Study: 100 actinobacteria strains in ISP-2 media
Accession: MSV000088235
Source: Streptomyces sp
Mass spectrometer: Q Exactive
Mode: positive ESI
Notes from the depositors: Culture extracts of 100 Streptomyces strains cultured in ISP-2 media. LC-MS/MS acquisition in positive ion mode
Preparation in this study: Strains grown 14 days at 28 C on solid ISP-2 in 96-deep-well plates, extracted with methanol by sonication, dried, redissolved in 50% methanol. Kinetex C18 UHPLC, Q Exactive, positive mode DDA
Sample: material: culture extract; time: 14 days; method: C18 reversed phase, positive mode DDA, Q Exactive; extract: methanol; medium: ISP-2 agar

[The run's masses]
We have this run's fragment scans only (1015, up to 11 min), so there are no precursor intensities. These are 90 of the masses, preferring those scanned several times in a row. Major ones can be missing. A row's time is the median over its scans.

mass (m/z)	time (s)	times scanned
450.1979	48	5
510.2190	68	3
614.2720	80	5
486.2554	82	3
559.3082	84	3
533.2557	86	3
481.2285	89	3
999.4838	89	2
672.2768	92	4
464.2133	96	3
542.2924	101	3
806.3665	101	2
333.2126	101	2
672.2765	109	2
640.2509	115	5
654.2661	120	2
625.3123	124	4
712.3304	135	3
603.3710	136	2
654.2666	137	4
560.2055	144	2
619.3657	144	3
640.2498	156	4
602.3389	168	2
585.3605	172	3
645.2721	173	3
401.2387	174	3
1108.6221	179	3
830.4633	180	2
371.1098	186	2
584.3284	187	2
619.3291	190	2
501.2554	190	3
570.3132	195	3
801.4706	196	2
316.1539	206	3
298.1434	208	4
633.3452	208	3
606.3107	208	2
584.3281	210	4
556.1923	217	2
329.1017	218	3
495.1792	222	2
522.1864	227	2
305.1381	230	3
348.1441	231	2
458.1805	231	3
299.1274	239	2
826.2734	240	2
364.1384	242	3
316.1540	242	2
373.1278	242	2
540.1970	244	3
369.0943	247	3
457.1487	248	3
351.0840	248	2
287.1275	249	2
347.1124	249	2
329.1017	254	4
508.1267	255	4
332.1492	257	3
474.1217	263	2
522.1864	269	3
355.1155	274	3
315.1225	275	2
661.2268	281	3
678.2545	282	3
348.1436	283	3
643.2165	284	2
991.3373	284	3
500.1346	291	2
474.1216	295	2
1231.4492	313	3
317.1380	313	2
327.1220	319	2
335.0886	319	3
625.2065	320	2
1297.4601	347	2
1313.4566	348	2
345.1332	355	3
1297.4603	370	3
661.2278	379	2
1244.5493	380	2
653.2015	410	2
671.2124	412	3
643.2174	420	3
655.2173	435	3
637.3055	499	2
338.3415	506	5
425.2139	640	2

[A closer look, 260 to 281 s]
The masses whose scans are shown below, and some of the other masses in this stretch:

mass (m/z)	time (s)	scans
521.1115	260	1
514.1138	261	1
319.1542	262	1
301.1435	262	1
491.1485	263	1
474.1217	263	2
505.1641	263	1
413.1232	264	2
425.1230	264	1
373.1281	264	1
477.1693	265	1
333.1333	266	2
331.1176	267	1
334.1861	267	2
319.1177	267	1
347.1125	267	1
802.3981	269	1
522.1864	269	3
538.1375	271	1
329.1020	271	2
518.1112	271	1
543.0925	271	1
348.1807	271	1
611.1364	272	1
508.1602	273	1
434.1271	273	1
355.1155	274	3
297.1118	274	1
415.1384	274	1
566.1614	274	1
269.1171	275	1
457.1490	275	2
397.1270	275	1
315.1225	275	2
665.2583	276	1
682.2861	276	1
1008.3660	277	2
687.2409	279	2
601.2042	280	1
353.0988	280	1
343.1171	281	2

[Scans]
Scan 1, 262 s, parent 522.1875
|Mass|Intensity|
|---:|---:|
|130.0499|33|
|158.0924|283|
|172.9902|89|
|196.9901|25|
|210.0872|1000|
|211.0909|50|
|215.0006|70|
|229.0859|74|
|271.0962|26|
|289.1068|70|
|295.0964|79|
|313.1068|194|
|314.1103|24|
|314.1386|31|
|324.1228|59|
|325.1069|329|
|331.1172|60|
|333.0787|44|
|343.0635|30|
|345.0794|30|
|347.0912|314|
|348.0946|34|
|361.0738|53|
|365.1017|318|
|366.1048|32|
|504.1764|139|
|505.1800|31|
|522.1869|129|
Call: Best ion formula, uncertain: C27H28N3O8+. This ion alone may not settle the call. (p = 0.50).
Peaks: 522.1869: C27H28N3O8+ precursor; 504.1764: C27H26N3O7+ (H2O lost); 365.1017: C21H17O6+ (C6H11N3O2 lost); 347.0912: C21H15O5+ (C6H13N3O3 lost); 331.1172: C18H19O6+ (C9H9N3O2 lost); 325.1069: C19H17O5+ (C8H11N3O3 lost); 324.1228: C19H18NO4+ (C8H10N2O4 lost); 313.1068: C18H17O5+; 295.0964: C18H15O4+; 289.1068: C16H17O5+; 229.0859: C14H13O3+; 210.0872: C9H12N3O3+; 158.0924: C6H12N3O2+

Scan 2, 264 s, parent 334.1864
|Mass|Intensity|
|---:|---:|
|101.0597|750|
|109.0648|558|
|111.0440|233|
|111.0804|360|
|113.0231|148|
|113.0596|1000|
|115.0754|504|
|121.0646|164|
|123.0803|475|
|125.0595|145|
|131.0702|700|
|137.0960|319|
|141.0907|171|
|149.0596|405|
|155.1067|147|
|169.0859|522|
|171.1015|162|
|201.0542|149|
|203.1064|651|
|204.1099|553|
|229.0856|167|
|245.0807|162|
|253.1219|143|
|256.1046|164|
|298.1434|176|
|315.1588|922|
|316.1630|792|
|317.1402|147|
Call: Likely formula C15H24O7 ([M+NH4]+, ion C15H28NO7+). This scan alone may not settle the call. (p = 0.75).
Peaks: 203.1064: C13H15O2+; 171.1015: C9H15O3+ (C6H13NO4 lost); 169.0859: C9H13O3+ (C6H15NO4 lost); 155.1067: C9H15O2+ (C6H13NO5 lost); 149.0596: C9H9O2+; 141.0907: C8H13O2+ (C7H15NO5 lost); 137.0960: C9H13O+ (C6H15NO6 lost); 131.0702: C6H11O3+; 125.0595: C7H9O2+; 123.0803: C8H11O+; 121.0646: C8H9O+; 115.0754: C6H11O2+; 113.0596: C6H9O2+; 113.0231: C5H5O3+; 111.0804: C7H11O+; 111.0440: C6H7O2+; 109.0648: C7H9O+; 101.0597: C5H9O2+

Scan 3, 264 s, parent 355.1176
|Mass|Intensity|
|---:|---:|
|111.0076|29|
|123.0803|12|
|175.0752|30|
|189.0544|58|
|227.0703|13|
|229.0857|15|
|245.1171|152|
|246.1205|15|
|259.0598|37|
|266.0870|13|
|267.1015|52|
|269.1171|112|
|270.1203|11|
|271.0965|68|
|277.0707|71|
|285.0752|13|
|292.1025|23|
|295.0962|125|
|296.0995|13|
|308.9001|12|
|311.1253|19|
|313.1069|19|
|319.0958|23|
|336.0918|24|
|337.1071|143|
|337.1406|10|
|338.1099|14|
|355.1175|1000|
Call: Likely formula C20H18O6 ([M+H]+, ion C20H19O6+). (p = 0.96).
Peaks: 355.1175: C20H19O6+ precursor; 337.1071: C20H17O5+ (H2O lost); 319.0958: C20H15O4+ (2 H2O lost); 313.1069: C18H17O5+ (C2H2O lost); 295.0962: C18H15O4+ (C2H4O2 lost); 285.0752: C16H13O5+ (C4H6O lost); 277.0707: C14H13O6+ (C6H6 lost); 271.0965: C16H15O4+ (C4H4O2 lost); 269.1171: C17H17O3+ (C3H2O3 lost); 267.1015: C17H15O3+ (C3H4O3 lost); 259.0598: C14H11O5+ (C6H8O lost); 229.0857: C14H13O3+ (C6H6O3 lost); 227.0703: C14H11O3+ (C6H8O3 lost); 189.0544: C11H9O3+ (C9H10O3 lost); 175.0752: C11H11O2+ (C9H8O4 lost); 123.0803: C8H11O+; 111.0076: C5H3O3+

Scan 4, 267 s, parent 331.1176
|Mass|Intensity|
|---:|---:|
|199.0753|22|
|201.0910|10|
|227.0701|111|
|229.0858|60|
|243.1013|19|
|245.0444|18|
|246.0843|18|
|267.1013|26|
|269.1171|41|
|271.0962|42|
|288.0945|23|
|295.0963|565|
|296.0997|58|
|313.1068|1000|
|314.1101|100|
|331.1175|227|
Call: Likely formula C18H18O6 ([M+H]+, ion C18H19O6+). (p = 0.94).
Peaks: 331.1175: C18H19O6+ precursor; 313.1068: C18H17O5+ (H2O lost); 295.0963: C18H15O4+ (2 H2O lost); 271.0962: C16H15O4+ (C2H4O2 lost); 269.1171: C17H17O3+ (CH2O3 lost); 229.0858: C14H13O3+ (C4H6O3 lost); 227.0701: C14H11O3+ (C4H8O3 lost)

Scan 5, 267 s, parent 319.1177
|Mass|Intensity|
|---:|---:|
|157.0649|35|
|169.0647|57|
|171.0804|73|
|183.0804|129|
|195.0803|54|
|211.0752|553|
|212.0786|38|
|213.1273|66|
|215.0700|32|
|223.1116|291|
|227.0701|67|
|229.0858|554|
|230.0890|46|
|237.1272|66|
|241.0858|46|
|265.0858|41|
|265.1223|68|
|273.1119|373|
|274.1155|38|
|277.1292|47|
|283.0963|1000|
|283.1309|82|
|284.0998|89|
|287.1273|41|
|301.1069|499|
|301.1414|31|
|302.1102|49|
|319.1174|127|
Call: Likely formula C17H18O6 ([M+H]+, ion C17H19O6+). (p = 0.83).
Structure candidates for C17H18O6 [M+H]+, most likely first: CC1(C2CC(O)OC2O)CC2C(=O)OC(=O)C2c2ccccc21, p=4%; O=C1C2Oc3c(O)ccc4c3C23CCCC(C4)C3(O)CC1(O)O, p=3%; Agarotetrol, O=c1cc(CCc2ccccc2)oc2c1C(O)C(O)C(O)C2O, p=3%; other, p=90%
Peaks: 319.1174: C17H19O6+ precursor; 301.1069: C17H17O5+ (H2O lost); 283.0963: C17H15O4+ (2 H2O lost); 273.1119: C16H17O4+ (CH2O2 lost); 265.0858: C17H13O3+ (3 H2O lost); 241.0858: C15H13O3+ (C2H6O3 lost); 229.0858: C14H13O3+ (C3H6O3 lost); 227.0701: C14H11O3+ (C3H8O3 lost); 223.1116: C16H15O+ (CH4O5 lost); 213.1273: C15H17O+ (C2H2O5 lost); 211.0752: C14H11O2+ (C3H8O4 lost); 195.0803: C14H11O+ (C3H8O5 lost); 183.0804: C13H11O+ (C4H8O5 lost); 171.0804: C12H11O+ (C5H8O5 lost); 169.0647: C12H9O+ (C5H10O5 lost)

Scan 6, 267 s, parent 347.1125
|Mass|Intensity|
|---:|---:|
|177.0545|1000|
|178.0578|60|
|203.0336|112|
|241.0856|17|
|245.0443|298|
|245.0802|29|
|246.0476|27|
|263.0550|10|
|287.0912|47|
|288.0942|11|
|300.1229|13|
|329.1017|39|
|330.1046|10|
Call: Best ion formula, uncertain: C18H19O7+. This ion alone may not settle the call. (p = 0.85).
Peaks: 287.0912: C16H15O5+ (C2H4O2 lost); 245.0443: C13H9O5+ (C5H10O2 lost); 203.0336: C11H7O4+ (C7H12O3 lost); 177.0545: C10H9O3+ (C8H10O4 lost)

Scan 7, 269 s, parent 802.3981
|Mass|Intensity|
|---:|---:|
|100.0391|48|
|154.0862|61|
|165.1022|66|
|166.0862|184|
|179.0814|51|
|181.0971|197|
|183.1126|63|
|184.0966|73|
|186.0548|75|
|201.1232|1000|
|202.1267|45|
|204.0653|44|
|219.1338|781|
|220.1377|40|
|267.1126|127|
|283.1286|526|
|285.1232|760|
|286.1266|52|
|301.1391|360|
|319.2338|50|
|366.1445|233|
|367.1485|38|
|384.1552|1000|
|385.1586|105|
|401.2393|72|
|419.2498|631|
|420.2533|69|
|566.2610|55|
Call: Fragments with one fitting formula: 165.1022 C9H13N2O+, 154.0862 C8H12NO2+. Formula: undetermined. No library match.

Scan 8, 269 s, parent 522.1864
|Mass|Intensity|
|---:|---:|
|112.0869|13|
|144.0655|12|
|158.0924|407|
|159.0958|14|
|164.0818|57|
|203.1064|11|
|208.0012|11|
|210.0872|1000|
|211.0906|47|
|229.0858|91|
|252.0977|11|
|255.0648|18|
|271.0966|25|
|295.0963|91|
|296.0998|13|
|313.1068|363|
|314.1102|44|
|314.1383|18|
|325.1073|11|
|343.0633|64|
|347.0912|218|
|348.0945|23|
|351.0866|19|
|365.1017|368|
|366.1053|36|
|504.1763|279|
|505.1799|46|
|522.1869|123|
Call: Neutral losses: H2O to 504.1763. Tentative formulas, best first: C27H28N3O8+ 0.58. Top candidate: [M+H]+ of C27H27N3O8. If C27H28N3O8+: fragments: 504.1763 C27H26N3O7+, 365.1017 C21H17O6+, 347.0912 C21H15O5+, 313.1068 C18H17O5+, 295.0963 C18H15O4+, 229.0858 C14H13O3+, 210.0872 C9H12N3O3+, 164.0818 C8H10N3O+, 158.0924 C6H12N3O2+. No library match.

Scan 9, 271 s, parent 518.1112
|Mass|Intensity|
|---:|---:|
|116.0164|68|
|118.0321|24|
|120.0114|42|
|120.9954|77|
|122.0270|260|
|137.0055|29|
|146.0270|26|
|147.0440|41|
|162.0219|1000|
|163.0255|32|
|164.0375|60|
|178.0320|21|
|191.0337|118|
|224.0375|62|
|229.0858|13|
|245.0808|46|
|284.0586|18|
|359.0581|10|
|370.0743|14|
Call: Tentative formulas, best first: C24H24NO10S+ 0.21. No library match.

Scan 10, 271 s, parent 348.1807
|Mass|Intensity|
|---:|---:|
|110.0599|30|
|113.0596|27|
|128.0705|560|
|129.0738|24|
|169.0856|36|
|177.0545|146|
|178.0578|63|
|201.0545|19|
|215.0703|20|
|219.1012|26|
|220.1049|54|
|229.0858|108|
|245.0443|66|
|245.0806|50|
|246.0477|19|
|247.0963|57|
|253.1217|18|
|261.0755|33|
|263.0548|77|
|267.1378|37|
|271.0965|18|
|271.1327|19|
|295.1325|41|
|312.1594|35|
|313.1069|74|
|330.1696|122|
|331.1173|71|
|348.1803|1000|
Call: Best ion formula, uncertain: C19H26NO5+. (p = 0.60).
Peaks: 348.1803: C19H26NO5+ precursor; 330.1696: C19H24NO4+ (H2O lost); 312.1594: C19H22NO3+ (2 H2O lost); 295.1325: C19H19O3+ (2 H2O + NH3 lost); 267.1378: C18H19O2+; 261.0755: C14H13O5+ (C5H13N lost); 247.0963: C14H15O4+ (C5H11NO lost); 245.0806: C14H13O4+ (C5H13NO lost); 229.0858: C14H13O3+ (C5H13NO2 lost); 219.1012: C13H15O3+ (C6H11NO2 lost); 177.0545: C10H9O3+ (C9H17NO2 lost); 169.0856: C9H13O3+ (C10H13NO2 lost); 128.0705: C6H10NO2+; 113.0596: C6H9O2+; 110.0599: C6H8NO+

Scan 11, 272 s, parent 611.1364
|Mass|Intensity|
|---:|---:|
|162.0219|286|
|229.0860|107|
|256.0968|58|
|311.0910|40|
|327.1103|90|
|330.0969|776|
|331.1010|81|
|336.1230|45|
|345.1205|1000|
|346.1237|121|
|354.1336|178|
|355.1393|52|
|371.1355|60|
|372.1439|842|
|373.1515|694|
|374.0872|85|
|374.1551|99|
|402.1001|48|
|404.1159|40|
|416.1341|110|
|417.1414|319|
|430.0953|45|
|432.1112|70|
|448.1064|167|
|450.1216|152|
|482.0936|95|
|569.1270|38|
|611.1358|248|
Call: Formula: undetermined. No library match.

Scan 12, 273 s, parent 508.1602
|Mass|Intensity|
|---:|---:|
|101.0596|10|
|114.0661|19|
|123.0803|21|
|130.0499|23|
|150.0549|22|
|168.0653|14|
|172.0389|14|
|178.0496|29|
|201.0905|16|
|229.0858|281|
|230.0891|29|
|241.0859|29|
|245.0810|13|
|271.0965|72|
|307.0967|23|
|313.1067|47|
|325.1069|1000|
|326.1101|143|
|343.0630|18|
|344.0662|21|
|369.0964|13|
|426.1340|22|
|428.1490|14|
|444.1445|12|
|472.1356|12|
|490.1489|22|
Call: Best ion formula, uncertain: C27H26NO9+. (p = 0.81).
Peaks: 325.1069: C19H17O5+ (C8H9NO4 lost); 313.1067: C18H17O5+ (C9H9NO4 lost); 271.0965: C16H15O4+; 229.0858: C14H13O3+

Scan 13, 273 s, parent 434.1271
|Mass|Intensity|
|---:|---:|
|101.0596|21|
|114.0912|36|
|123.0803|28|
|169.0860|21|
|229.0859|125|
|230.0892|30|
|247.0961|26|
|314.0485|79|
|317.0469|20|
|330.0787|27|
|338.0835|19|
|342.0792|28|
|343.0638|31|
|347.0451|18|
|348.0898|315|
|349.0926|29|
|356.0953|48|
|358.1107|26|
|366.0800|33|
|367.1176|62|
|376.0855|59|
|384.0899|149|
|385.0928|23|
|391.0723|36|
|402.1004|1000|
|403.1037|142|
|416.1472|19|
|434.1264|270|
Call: Best ion formula, uncertain: C21H24NO7S+. This ion alone may not settle the call. (p = 0.66).
Peaks: 434.1264: C21H24NO7S+ precursor; 402.1004: C20H20NO6S+ (CH4O lost); 384.0899: C20H18NO5S+; 376.0855: C18H18NO6S+ (C3H6O lost); 367.1176: C21H19O6+; 356.0953: C19H18NO4S+ (C2H6O3 lost); 348.0898: C17H18NO5S+ (C4H6O2 lost); 314.0485: C16H12NO4S+ (C5H12O3 lost); 229.0859: C14H13O3+

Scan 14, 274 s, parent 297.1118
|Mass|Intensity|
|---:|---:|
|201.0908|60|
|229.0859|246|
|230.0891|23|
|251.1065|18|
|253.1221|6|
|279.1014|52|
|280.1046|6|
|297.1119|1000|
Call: Composition C18H17O4+; not identified further. (p = 0.99).
Peaks: 297.1119: C18H17O4+ precursor; 279.1014: C18H15O3+ (H2O lost); 251.1065: C17H15O2+ (CH2O2 lost); 229.0859: C14H13O3+ (C4H4O lost); 201.0908: C13H13O2+ (C5H4O2 lost)

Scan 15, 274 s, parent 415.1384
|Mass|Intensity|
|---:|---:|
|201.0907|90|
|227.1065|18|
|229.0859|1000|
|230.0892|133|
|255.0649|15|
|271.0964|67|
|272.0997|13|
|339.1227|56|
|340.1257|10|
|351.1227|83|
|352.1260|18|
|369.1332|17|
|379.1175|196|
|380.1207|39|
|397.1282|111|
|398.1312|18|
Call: Best ion formula, uncertain: C22H23O8+. (p = 0.82).
Peaks: 397.1282: C22H21O7+ (H2O lost); 379.1175: C22H19O6+ (2 H2O lost); 351.1227: C21H19O5+ (CH2O2 + H2O lost); 339.1227: C20H19O5+ (C2H4O3 lost); 271.0964: C16H15O4+ (C6H8O4 lost); 229.0859: C14H13O3+ (C8H10O5 lost); 201.0907: C13H13O2+

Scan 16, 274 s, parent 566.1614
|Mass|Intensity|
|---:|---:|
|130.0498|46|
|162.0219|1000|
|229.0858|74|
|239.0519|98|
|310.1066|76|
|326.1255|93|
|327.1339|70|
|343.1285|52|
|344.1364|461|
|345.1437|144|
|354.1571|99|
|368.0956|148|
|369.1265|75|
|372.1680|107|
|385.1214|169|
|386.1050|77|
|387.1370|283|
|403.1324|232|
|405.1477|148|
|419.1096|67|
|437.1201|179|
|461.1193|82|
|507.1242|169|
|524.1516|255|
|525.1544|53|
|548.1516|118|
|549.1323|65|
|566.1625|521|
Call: Neutral losses: H2O to 548.1516, C2H2O to 524.1516, C5H7NO3 to 437.1201. Tentative formulas, best first: C25H32N3O8S2+ 0.57. Top candidate: [M+H]+ of C25H31N3O8S2. If C25H32N3O8S2+: fragments: 548.1516 C25H30N3O7S2+, 524.1516 C23H30N3O7S2+, 507.1242 C23H27N2O7S2+, 461.1193 C22H25N2O5S2+, 437.1201 C20H25N2O5S2+, 419.1096 C20H23N2O4S2+, 405.1477 C20H25N2O5S+, 403.1324 C20H23N2O5S+, 387.1370 C20H23N2O4S+, 385.1214 C20H21N2O4S+, 369.1265 C20H21N2O3S+, 327.1339 C18H19N2O4+, 162.0219 C5H8NO3S+, 130.0498 C5H8NO3+. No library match.

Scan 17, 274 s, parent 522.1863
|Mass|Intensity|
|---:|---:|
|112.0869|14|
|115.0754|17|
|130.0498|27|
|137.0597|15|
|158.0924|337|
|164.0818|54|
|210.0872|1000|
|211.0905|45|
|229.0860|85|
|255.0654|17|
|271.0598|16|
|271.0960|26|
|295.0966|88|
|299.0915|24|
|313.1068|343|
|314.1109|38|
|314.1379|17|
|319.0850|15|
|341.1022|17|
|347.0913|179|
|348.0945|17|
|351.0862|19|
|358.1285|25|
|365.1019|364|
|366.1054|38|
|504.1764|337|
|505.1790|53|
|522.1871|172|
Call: Neutral losses: H2O to 504.1764. Tentative formulas, best first: C27H28N3O8+ 0.55. Top candidate: [M+H]+ of C27H27N3O8. If C27H28N3O8+: fragment formulas: 504.1764 C27H26N3O7+, 365.1019 C21H17O6+, 347.0913 C21H15O5+, 313.1068 C18H17O5+, 295.0966 C18H15O4+, 229.0860 C14H13O3+, 210.0872 C9H12N3O3+, 164.0818 C8H10N3O+, 158.0924 C6H12N3O2+. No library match.

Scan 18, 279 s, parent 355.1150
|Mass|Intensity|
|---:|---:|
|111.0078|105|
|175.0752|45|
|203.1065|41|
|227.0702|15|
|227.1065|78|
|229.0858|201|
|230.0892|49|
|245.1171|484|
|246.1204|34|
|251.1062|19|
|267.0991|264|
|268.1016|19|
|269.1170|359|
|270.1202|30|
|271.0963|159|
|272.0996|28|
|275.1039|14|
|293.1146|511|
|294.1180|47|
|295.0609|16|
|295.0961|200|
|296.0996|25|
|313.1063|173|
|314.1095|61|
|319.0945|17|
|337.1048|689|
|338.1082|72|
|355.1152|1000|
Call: Best ion formula, uncertain: C18H20NaO6+. (p = 0.88).
Peaks: 355.1152: C18H20NaO6+ precursor; 337.1048: C18H18NaO5+ (H2O lost); 313.1063: C18H17O5+; 295.0961: C18H15O4+; 293.1146: C17H18NaO3+ (CH2O3 lost); 271.0963: C16H15O4+ (C2H5NaO2 lost); 269.1170: C17H17O3+ (CH3NaO3 lost); 267.0991: C15H16NaO3+ (C3H4O3 lost); 245.1171: C15H17O3+ (C3H3NaO3 lost); 229.0858: C14H13O3+ (C4H7NaO3 lost); 227.1065: C15H15O2+ (C3H5NaO4 lost); 203.1065: C13H15O2+ (C5H5NaO4 lost); 175.0752: C11H11O2+ (C7H9NaO4 lost); 111.0078: C5H3O3+

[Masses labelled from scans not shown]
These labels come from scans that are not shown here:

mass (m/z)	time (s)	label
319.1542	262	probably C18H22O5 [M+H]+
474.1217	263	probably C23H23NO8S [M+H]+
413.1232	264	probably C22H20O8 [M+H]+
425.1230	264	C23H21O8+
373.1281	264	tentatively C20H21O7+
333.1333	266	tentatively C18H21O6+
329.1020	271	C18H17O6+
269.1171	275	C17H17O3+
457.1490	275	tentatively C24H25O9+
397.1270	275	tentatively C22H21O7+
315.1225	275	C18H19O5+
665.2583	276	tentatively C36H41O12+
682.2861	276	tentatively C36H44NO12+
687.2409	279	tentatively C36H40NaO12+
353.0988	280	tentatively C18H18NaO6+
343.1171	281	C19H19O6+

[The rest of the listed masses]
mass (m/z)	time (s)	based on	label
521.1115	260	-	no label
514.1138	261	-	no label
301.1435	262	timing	probably [M+H-H2O]+ of the molecule that gives 319.1542 (C18H22O5)
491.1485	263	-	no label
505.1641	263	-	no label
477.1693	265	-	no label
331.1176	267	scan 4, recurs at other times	probably C18H18O6 [M+H]+ (perhaps background, or a peak's tail)
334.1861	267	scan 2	probably C15H24O7 [M+NH4]+
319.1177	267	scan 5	probably C17H18O6 [M+H]+
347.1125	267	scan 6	tentatively C18H19O7+
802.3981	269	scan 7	no label
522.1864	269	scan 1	tentatively C27H28N3O8+
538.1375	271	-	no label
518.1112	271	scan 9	no label
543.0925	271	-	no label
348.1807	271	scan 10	tentatively C19H26NO5+
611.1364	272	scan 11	no label
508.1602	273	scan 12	tentatively C27H26NO9+
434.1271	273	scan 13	tentatively C21H24NO7S+
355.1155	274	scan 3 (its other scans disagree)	probably C20H18O6 [M+H]+
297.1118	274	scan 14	C18H17O4+
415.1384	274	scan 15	tentatively C22H23O8+
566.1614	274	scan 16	no label
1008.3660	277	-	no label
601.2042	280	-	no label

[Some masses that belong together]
- At 262 s, 2 masses probably come from one molecule, C18H22O5: 319.1542 [M+H]+ and 301.1435 [M+H-H2O]+.